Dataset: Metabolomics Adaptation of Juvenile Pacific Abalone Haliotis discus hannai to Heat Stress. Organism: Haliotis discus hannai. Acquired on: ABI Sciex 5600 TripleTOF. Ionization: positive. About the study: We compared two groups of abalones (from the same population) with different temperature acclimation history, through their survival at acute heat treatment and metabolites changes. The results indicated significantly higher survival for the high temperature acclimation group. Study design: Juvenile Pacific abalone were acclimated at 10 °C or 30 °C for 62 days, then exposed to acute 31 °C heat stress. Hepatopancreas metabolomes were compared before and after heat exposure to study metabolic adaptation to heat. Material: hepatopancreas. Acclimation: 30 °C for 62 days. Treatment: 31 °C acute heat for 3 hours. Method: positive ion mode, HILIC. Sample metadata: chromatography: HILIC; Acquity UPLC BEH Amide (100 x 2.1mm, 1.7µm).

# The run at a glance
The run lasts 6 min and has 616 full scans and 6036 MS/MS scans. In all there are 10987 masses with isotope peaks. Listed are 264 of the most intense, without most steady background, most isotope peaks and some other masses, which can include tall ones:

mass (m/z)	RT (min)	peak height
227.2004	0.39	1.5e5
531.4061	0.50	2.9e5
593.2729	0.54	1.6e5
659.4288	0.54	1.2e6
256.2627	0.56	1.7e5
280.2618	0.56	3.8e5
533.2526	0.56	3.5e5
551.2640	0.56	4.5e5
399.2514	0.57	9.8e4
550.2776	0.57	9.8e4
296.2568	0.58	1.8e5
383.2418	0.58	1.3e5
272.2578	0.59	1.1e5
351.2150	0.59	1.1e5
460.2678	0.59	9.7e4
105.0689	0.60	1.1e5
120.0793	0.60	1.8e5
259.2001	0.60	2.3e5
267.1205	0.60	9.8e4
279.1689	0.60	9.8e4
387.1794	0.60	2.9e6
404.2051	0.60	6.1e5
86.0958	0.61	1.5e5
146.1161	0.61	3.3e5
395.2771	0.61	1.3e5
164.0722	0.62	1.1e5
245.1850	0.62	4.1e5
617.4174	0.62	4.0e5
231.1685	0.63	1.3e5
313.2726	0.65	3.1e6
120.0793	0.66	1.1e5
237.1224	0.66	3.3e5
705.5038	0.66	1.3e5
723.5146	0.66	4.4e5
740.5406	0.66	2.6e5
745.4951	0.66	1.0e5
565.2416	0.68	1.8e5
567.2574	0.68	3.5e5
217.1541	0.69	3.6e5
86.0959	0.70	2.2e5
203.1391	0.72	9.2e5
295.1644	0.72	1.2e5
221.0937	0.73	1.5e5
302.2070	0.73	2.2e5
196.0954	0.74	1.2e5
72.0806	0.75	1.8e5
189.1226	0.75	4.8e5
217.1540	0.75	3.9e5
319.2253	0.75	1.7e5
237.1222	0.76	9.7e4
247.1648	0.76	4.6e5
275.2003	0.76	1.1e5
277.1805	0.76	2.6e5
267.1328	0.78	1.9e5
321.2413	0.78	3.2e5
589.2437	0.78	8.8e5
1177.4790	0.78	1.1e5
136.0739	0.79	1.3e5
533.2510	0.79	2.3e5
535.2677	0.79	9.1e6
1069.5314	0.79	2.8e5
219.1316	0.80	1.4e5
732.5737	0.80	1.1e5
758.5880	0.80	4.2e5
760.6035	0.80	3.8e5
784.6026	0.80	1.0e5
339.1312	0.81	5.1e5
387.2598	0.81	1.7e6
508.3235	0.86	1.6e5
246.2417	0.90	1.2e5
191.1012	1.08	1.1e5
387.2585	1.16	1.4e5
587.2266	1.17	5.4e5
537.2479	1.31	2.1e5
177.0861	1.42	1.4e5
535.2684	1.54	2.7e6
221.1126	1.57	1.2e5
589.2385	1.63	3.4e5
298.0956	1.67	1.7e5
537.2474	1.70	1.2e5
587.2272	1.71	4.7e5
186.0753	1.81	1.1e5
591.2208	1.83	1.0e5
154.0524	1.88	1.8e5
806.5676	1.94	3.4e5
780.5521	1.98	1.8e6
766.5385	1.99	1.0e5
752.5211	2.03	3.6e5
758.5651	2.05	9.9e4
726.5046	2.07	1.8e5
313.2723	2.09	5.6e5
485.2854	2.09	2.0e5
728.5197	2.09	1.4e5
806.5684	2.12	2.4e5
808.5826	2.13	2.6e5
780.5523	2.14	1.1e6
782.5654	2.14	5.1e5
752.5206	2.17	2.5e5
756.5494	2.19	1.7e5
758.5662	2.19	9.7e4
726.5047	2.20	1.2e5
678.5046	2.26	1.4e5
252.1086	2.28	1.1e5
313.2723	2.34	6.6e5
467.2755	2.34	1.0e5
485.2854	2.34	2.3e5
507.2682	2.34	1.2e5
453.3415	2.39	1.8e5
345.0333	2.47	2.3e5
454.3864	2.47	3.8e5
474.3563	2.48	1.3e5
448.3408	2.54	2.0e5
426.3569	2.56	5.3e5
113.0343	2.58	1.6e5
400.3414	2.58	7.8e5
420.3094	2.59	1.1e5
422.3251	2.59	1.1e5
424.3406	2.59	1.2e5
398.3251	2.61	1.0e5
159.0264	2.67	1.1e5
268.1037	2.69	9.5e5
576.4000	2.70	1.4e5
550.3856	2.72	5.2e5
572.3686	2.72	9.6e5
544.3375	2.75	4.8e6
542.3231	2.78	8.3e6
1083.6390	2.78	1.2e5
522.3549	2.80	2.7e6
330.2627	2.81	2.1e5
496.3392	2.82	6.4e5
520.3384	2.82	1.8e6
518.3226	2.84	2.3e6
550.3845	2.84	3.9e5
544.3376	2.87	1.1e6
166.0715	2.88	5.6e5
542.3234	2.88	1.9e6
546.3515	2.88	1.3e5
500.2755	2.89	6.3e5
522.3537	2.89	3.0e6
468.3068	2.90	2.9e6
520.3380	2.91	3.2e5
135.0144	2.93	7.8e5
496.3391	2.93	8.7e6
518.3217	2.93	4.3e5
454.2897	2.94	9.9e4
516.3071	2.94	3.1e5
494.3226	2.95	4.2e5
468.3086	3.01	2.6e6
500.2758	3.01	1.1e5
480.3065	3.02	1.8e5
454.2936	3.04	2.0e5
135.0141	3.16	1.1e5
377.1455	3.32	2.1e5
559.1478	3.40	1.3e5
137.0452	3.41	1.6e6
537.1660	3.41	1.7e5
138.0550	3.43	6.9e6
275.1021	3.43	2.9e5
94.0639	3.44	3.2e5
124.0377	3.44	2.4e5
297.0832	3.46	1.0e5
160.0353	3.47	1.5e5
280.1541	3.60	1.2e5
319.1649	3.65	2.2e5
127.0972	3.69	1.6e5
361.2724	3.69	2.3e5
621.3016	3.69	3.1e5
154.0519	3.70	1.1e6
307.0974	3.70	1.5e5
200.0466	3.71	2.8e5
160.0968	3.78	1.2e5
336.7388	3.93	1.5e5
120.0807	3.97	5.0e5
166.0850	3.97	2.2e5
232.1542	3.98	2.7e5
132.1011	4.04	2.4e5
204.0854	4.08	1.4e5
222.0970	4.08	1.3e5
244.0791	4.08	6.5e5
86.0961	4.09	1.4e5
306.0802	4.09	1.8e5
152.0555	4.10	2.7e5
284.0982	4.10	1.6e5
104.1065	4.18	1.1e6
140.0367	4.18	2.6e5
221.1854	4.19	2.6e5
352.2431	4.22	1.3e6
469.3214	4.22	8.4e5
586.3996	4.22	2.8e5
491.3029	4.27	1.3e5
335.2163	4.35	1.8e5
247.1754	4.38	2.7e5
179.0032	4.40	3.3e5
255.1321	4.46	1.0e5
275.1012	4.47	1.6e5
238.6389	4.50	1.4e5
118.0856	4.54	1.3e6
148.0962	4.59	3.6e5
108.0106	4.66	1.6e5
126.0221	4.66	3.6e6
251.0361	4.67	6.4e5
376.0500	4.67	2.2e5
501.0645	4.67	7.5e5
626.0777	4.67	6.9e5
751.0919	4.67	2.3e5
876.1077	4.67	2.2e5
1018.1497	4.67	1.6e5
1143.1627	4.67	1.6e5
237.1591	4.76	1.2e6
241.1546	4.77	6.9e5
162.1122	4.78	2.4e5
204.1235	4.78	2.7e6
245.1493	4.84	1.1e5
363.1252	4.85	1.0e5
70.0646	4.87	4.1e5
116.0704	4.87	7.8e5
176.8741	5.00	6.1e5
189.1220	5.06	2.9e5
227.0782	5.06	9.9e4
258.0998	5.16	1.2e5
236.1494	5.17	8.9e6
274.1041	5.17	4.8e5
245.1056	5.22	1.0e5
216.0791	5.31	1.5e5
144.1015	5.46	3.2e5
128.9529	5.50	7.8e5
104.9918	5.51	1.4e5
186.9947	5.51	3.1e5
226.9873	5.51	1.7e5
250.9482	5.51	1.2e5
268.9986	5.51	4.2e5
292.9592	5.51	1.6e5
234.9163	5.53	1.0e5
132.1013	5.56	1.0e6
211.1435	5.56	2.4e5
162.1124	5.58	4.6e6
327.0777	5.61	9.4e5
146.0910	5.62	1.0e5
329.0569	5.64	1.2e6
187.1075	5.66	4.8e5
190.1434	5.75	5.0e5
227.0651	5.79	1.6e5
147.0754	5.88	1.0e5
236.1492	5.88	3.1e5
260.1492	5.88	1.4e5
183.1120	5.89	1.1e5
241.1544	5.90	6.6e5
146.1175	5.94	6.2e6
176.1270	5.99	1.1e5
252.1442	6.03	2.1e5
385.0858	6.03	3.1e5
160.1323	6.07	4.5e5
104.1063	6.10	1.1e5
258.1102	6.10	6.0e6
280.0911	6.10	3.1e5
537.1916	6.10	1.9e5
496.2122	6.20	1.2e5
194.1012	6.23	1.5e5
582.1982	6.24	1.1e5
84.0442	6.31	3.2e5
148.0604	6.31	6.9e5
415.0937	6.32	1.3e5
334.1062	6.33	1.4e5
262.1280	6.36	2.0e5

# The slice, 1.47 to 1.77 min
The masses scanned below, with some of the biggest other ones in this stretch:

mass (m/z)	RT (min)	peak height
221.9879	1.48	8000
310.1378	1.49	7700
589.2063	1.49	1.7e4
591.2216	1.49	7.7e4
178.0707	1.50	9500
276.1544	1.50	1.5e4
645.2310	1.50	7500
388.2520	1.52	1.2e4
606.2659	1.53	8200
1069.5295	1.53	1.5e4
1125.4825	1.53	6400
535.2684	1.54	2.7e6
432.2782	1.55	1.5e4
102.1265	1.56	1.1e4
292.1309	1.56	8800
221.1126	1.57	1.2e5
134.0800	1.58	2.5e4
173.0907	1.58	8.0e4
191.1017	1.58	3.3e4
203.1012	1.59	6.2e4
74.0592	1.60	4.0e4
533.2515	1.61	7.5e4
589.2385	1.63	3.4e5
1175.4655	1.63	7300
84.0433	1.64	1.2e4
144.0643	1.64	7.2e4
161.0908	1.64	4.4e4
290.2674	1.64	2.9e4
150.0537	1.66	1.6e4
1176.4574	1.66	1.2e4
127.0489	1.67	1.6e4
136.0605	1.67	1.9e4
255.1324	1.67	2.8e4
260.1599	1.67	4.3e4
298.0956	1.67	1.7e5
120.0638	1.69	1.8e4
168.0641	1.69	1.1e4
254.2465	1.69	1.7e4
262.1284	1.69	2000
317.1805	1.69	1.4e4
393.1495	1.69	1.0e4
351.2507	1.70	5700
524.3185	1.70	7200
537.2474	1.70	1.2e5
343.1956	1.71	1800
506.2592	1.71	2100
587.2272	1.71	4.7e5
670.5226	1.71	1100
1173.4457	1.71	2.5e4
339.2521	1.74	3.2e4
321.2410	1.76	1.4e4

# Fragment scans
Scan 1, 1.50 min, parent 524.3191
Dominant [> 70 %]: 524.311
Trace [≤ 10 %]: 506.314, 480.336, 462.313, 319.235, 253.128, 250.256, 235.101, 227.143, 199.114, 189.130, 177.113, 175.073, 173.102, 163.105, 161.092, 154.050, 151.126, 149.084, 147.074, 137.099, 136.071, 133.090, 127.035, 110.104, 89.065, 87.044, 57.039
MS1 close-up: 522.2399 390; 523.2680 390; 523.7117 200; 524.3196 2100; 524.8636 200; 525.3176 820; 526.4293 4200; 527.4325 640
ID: Precursor loses H2O to 506.314, CO2 to 480.336. Small ions: 161.092 C6H13N2O3+, 151.126 C9H15N2+, 87.044 C4H7O2+. Tentative formulas, best first: C28H46NO8+ 0.21. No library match.

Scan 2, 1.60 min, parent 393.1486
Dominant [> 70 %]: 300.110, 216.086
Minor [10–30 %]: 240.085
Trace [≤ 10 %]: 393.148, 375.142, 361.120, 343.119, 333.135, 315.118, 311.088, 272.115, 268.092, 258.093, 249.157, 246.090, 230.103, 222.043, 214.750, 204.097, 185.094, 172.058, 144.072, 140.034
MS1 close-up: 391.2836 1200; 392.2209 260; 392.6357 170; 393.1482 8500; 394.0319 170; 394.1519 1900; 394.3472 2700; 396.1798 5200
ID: [M+H]+ of C16H20N6O6; best candidate, uncertain: COC(=O)NC(C(=O)OC)C(O)Cc1c(C)nc2n(C)c3nc[nH]c3c(=O)n12.
Chance of each structure for C16H20N6O6 [M+H]+: COC(=O)NC(C(=O)OC)C(O)Cc1c(C)nc2n(C)c3nc[nH]c3c(=O)n12 (0.62) | COC(=O)NC(CC(O)c1c(C)nc2n(C)c3nc[nH]c3c(=O)n12)C(=O)OC (in silico) (0.03) | other (0.35)
Assigned peaks: 300.110 = C14H14N5O3+ loss of C2H7NO3 | 246.090 = C12H12N3O3+ loss of C4H9N3O3

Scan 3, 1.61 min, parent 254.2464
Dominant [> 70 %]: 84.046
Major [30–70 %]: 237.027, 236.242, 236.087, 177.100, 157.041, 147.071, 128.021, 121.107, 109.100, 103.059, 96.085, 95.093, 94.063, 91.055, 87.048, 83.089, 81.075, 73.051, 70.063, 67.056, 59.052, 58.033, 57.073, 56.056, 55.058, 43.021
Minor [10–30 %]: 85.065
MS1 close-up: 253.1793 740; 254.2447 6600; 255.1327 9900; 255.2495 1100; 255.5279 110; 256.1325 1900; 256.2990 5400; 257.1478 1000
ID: Composition C16H32NO+; not identified further. This ion alone may not settle the call. Some main peaks are unassigned, so the spectrum may be mixed.

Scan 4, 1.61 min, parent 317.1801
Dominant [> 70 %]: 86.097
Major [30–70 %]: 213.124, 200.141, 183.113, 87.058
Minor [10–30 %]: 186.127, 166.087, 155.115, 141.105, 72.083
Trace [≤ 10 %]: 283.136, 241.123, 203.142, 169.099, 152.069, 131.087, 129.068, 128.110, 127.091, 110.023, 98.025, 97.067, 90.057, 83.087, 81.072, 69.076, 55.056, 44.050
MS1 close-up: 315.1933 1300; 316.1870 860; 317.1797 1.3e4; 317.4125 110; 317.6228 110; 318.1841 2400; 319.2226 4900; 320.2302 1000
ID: Small ions: 98.025 C4H4NO2+, 86.097 C5H12N+. Possible markers: 86.097 (leucine or isoleucine immonium). Formula: undetermined. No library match.

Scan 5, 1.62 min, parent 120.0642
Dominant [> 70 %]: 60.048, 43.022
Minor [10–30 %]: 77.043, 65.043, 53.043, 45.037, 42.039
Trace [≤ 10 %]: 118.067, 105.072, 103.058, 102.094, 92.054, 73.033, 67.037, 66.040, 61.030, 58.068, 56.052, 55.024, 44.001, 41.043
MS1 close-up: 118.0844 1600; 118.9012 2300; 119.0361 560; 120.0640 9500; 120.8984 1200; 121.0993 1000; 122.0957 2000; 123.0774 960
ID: Composition C4H10NO3+; not identified further. Some main peaks are unassigned, so the spectrum may be mixed.

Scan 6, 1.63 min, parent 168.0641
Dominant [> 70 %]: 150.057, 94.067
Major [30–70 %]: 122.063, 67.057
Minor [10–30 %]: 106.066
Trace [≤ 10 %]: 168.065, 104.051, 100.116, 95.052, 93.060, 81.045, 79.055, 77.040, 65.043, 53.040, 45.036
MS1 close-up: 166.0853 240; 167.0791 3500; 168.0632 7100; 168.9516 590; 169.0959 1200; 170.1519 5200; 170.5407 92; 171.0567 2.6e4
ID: C8H10NO3+; most likely C8H9NO3 as [M+H]+. No structure assigned. Likely class: Pyridines and derivatives.
Chance of each structure for C8H9NO3 [M+H]+: Pyridoxal, Cc1ncc(CO)c(C=O)c1O (0.28) | 3-hydroxy-5-(hydroxymethyl)-4-methylpyridine-2-carbaldehyde, Cc1c(CO)cnc(C=O)c1O (0.09) | 4,6-dimethyl-2-oxo-1H-pyridine-3-carboxylic acid, Cc1cc(C)c(C(=O)O)c(=O)[nH]1 (0.04) | other (0.59)
Assigned peaks: 150.057 = C8H8NO2+ loss of H2O | 106.066 = C7H8N+ loss of CH2O3 | 104.051 = C7H6N+ loss of CH2O2 + H2O | 94.067 = C6H8N+ loss of C2H2O3 | 79.055 = C6H7+ loss of C2H3NO3 | 77.040 = C6H5+ loss of C2H5NO3 | 53.040 = C4H5+ loss of C4H5NO3

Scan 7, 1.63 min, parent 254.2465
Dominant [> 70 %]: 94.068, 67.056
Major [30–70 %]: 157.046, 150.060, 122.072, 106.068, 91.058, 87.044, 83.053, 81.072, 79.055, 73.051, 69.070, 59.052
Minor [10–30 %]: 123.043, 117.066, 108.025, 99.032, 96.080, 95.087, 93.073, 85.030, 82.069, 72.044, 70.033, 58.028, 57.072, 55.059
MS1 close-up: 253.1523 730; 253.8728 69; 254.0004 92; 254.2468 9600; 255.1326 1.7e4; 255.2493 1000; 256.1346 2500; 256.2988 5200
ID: Composition C16H32NO+; not identified further. This ion alone may not settle the call. Some main peaks are unassigned, so the spectrum may be mixed.

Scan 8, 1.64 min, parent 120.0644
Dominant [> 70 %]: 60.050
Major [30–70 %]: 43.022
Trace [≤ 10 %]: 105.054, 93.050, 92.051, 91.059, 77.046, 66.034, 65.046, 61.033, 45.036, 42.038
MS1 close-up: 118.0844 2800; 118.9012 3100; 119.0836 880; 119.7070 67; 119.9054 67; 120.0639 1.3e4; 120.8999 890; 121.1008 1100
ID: Composition C4H10NO3+; not identified further. Some main peaks are unassigned, so the spectrum may be mixed.

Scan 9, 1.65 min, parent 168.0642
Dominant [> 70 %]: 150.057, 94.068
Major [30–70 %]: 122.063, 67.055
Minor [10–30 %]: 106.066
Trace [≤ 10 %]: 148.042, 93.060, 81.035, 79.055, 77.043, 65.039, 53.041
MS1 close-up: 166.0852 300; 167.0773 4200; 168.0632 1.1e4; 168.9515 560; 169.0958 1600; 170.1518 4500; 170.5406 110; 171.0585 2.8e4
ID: C8H10NO3+; most likely C8H9NO3 as [M+H]+. No structure assigned.
Chance of each structure for C8H9NO3 [M+H]+: Pyridoxal, Cc1ncc(CO)c(C=O)c1O (0.14) | other (0.86)
Assigned peaks: 150.057 = C8H8NO2+ loss of H2O | 106.066 = C7H8N+ loss of CH2O3 | 67.055 = C5H7+ loss of C3H3NO3 | 65.039 = C5H5+ loss of C3H5NO3

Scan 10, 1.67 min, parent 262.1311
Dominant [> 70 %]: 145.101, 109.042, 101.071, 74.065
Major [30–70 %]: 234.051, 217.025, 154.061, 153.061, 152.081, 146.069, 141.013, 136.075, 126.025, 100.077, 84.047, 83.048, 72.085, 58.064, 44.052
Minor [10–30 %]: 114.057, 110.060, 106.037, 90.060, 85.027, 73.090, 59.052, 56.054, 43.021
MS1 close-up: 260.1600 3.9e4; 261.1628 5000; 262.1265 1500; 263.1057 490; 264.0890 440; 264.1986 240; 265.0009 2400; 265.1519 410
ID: Precursor loses C8H13NO5 to 59.052. Small ions: 114.057 C5H8NO2+, 101.071 C4H9N2O+. Formula: undetermined. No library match.

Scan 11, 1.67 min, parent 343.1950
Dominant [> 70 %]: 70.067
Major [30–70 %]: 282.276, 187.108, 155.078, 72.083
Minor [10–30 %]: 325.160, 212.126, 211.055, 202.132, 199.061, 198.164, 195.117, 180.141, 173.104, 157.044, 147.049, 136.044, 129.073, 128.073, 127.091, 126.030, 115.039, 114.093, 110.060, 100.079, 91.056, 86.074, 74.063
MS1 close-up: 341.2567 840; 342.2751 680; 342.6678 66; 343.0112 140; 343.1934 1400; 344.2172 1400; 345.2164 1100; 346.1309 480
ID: Ion formula probably C15H27N4O5+. The call may need more than this one scan.
Chance of each structure for C15H26N4O5 [M+H]+: CC(NC(=O)C1CCCN1C(=O)CNC(=O)C(N)C(C)C)C(=O)O (in silico) (0.12) | other (0.88)
Assigned peaks: 212.126 = C6H18N3O5+ loss of C9H9N | 199.061 = C9H11O5+ loss of C6H16N4 | 187.108 = C8H15N2O3+ loss of C7H12N2O2 | 180.141 = C11H18NO+ loss of C4H9N3O4 | 173.104 = C6H13N4O2+ loss of C9H14O3 | 126.030 = C4H4N3O2+ | 115.039 = C5H7O3+ | 114.093 = C6H12NO+ | 110.060 = C6H8NO+ | 91.056 = C7H7+ | 72.083 = C4H10N+ | 70.067 = C4H8N+

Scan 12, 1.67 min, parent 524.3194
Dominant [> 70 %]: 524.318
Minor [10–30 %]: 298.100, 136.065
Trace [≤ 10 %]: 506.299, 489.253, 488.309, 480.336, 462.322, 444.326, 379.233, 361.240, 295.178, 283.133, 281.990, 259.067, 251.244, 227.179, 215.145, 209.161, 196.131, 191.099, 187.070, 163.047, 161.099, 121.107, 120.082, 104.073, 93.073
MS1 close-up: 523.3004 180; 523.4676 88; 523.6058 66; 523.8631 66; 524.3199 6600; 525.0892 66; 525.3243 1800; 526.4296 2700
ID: Precursor loses CO2 to 480.336. Small ions: 120.082 C8H10N+, 104.073 C4H10NO2+. Formula: undetermined. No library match.

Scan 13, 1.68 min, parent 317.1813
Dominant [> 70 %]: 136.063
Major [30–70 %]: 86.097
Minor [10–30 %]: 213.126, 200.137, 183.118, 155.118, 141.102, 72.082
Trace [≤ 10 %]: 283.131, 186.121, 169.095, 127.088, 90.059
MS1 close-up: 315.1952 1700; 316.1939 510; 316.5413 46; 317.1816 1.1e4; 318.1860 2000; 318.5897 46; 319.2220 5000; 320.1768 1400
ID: Ion formula probably C13H25N4O5+. The call may need more than this one scan.
Assigned peaks: 213.126 = C10H17N2O3+ loss of C3H8N2O2 | 155.118 = C8H15N2O+ loss of C5H10N2O4 | 136.063 = C4H10NO4+ loss of C9H15N3O | 127.088 = C6H11N2O+ loss of C7H14N2O4 | 86.097 = C5H12N+ | 72.082 = C4H10N+

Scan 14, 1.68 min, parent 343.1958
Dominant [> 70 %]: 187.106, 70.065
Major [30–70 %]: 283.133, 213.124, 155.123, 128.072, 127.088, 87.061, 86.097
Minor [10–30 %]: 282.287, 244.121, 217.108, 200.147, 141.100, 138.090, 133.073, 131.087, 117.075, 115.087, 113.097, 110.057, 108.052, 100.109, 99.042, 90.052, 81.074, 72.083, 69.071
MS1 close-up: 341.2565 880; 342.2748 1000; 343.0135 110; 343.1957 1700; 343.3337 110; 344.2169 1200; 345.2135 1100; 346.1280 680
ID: Ion formula probably C15H27N4O5+. The call may need more than this one scan.
Chance of each structure for C15H26N4O5 [M+H]+: Asn-Ile-Pro, CCC(C)C(NC(=O)C(N)CC(N)=O)C(=O)N1CCCC1C(=O)O (0.21) | other (0.79)
Assigned peaks: 283.133 = C13H19N2O5+ loss of C2H8N2 | 244.121 = C11H18NO5+ loss of C4H9N3 | 217.108 = C10H17O5+ loss of C5H10N4 | 213.124 = C10H17N2O3+ loss of C5H10N2O2 | 200.147 = C14H18N+ | 131.087 = C10H11+ | 128.072 = C6H10NO2+ | 127.088 = C6H11N2O+ | 115.087 = C5H11N2O+ | 113.097 = C7H13O+ | 86.097 = C5H12N+ | 72.083 = C4H10N+ | 70.065 = C4H8N+ | 69.071 = C5H9+

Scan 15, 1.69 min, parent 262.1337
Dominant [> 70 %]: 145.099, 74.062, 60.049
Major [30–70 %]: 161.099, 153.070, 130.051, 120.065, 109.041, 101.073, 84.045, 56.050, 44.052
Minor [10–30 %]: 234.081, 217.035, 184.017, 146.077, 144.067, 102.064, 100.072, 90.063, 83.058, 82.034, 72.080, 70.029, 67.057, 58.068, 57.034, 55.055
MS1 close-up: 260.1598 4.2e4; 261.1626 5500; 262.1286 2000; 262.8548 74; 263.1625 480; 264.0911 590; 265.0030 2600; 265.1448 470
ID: Small ions: 101.073 C4H9N2O+, 84.045 C4H6NO+, 72.080 C4H10N+, 70.029 C3H4NO+, 57.034 C3H5O+, 56.050 C3H6N+, 55.055 C4H7+. Possible markers: 84.045 (glutamate or glutamine fragment). Formula: undetermined. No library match.

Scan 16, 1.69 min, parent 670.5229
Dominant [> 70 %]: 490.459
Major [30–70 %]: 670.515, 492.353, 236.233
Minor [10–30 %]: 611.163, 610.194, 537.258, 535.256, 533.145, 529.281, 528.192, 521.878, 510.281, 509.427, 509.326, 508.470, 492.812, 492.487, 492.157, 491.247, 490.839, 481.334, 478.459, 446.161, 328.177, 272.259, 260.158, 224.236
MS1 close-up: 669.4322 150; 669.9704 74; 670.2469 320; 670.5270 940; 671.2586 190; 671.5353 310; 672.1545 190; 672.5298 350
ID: Tentatively the lipid HexCer 32:2;O2 (C38H71NO8, [M+H]+). Some main peaks are unassigned, so the spectrum may be mixed.

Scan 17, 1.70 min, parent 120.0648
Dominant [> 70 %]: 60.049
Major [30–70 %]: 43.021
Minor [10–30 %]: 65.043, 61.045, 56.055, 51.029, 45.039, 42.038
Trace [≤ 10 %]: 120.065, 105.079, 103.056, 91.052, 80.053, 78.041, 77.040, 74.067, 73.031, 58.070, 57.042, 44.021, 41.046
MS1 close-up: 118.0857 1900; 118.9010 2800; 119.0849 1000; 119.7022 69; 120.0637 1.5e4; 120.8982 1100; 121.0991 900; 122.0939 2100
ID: Composition C4H10NO3+; not identified further. Some main peaks are unassigned, so the spectrum may be mixed.

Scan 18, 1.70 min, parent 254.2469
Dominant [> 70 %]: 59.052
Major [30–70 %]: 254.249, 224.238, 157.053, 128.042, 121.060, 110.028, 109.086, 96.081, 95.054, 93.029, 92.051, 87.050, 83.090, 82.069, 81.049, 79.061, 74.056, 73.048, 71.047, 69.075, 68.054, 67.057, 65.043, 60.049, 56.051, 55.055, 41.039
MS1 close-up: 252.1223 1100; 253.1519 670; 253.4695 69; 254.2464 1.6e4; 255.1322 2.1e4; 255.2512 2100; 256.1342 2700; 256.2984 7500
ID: Composition C16H32NO+; not identified further. This ion alone may not settle the call. Some main peaks are unassigned, so the spectrum may be mixed.

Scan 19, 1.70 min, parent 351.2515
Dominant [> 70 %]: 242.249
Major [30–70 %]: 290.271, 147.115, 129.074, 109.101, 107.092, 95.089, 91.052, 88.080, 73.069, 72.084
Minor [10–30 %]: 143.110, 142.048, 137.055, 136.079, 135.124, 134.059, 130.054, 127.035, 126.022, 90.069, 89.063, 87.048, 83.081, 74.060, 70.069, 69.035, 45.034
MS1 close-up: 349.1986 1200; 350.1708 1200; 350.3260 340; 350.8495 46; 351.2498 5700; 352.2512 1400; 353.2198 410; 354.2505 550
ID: Small ions: 74.060 C3H8NO+, 69.035 C4H5O+, 45.034 C2H5O+. Formula: undetermined. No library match.

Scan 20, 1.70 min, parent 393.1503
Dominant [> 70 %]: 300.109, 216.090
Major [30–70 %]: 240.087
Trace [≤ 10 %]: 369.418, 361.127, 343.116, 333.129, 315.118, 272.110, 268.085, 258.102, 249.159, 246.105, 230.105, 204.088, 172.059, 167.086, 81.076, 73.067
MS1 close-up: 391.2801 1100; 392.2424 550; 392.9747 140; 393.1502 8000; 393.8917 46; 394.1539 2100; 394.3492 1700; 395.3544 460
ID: [M+H]+ of C16H20N6O6; best candidate, uncertain: COC(=O)NC(C(=O)OC)C(O)Cc1c(C)nc2n(C)c3nc[nH]c3c(=O)n12. This scan alone may not settle the call.
Chance of each structure for C16H20N6O6 [M+H]+: COC(=O)NC(C(=O)OC)C(O)Cc1c(C)nc2n(C)c3nc[nH]c3c(=O)n12 (0.61) | other (0.39)
Assigned peaks: 343.116 = C15H15N6O4+

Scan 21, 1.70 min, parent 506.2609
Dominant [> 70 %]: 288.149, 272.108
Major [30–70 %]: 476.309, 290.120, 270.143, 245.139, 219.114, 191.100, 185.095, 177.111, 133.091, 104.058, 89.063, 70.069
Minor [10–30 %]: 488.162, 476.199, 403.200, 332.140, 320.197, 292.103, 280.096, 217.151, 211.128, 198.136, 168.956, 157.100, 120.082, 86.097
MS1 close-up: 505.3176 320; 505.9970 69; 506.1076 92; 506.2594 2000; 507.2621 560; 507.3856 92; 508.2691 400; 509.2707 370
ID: Ion formula probably C24H36N5O7+. The call may need more than this one scan.
Assigned peaks: 403.200 = C20H27N4O5+ loss of C4H9NO2 | 332.140 = C15H18N5O4+ loss of C9H18O3 | 280.096 = C12H14N3O5+ | 272.108 = C19H14NO+ | 270.143 = C7H20N5O6+ | 219.114 = C12H15N2O2+ | 198.136 = C8H16N5O+ | 185.095 = C8H13N2O3+ | 120.082 = C8H10N+ | 86.097 = C5H12N+

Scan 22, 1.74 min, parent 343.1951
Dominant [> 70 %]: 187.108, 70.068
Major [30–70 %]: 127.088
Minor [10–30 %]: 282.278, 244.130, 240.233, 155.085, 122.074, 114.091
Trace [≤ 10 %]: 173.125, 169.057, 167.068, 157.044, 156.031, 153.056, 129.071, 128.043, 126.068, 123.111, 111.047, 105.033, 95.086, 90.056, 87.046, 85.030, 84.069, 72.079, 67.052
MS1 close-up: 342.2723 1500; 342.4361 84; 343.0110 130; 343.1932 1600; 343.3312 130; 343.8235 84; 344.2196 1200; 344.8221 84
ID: Small ions: 129.071 C10H9+, 95.086 C7H11+, 90.056 C3H8NO2+, 85.030 C4H5O2+. Formula: undetermined. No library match.

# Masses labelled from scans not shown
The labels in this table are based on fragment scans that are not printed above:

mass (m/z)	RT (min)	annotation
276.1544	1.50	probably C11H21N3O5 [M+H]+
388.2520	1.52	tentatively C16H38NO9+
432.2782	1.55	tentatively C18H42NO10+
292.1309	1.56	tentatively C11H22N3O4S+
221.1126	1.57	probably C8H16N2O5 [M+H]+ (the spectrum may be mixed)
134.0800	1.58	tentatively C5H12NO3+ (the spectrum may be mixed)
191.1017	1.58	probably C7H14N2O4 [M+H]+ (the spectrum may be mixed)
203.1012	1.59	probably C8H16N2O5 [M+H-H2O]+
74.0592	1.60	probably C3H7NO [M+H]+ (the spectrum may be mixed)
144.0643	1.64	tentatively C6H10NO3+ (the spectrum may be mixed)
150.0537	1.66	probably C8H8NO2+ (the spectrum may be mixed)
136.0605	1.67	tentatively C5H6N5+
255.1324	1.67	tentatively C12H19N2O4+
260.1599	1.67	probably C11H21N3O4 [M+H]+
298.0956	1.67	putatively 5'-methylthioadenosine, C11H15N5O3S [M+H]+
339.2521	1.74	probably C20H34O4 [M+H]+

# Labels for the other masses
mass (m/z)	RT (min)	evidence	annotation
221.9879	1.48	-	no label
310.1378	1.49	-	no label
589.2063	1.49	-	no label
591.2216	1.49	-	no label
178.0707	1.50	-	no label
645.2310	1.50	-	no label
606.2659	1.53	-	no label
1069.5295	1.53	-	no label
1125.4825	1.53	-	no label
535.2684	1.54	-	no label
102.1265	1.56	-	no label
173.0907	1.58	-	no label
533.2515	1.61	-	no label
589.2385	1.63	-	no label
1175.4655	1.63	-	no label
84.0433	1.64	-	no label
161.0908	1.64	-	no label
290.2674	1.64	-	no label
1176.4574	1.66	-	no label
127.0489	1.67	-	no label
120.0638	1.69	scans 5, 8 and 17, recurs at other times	probably C4H10NO3+ (the spectrum may be mixed) (perhaps background, or a peak's tail)
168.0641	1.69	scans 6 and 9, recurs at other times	probably C8H9NO3 [M+H]+ (perhaps background, or a peak's tail)
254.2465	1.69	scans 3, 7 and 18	probably C16H32NO+ (the spectrum may be mixed)
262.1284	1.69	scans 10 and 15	no label
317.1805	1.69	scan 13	tentatively C13H25N4O5+
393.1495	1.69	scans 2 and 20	tentatively COC(=O)NC(C(=O)OC)C(O)Cc1c(C)nc2n(C)c3nc[nH]c3c(=O)n12, C16H20N6O6 [M+H]+
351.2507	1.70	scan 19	no label
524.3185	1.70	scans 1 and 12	no label
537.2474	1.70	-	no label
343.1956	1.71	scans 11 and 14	tentatively C15H27N4O5+
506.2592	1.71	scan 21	tentatively C24H36N5O7+
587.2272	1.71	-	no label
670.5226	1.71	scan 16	tentatively HexCer 32:2;O2, C38H71NO8 [M+H]+ (the spectrum may be mixed)
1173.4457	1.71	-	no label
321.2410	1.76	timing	probably [M+H-H2O]+ of the molecule that gives 339.2521 (C20H34O4)

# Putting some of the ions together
- At 1.74 min, 2 masses probably come from one molecule, C20H34O4: 339.2521 [M+H]+ and 321.2410 [M+H-H2O]+.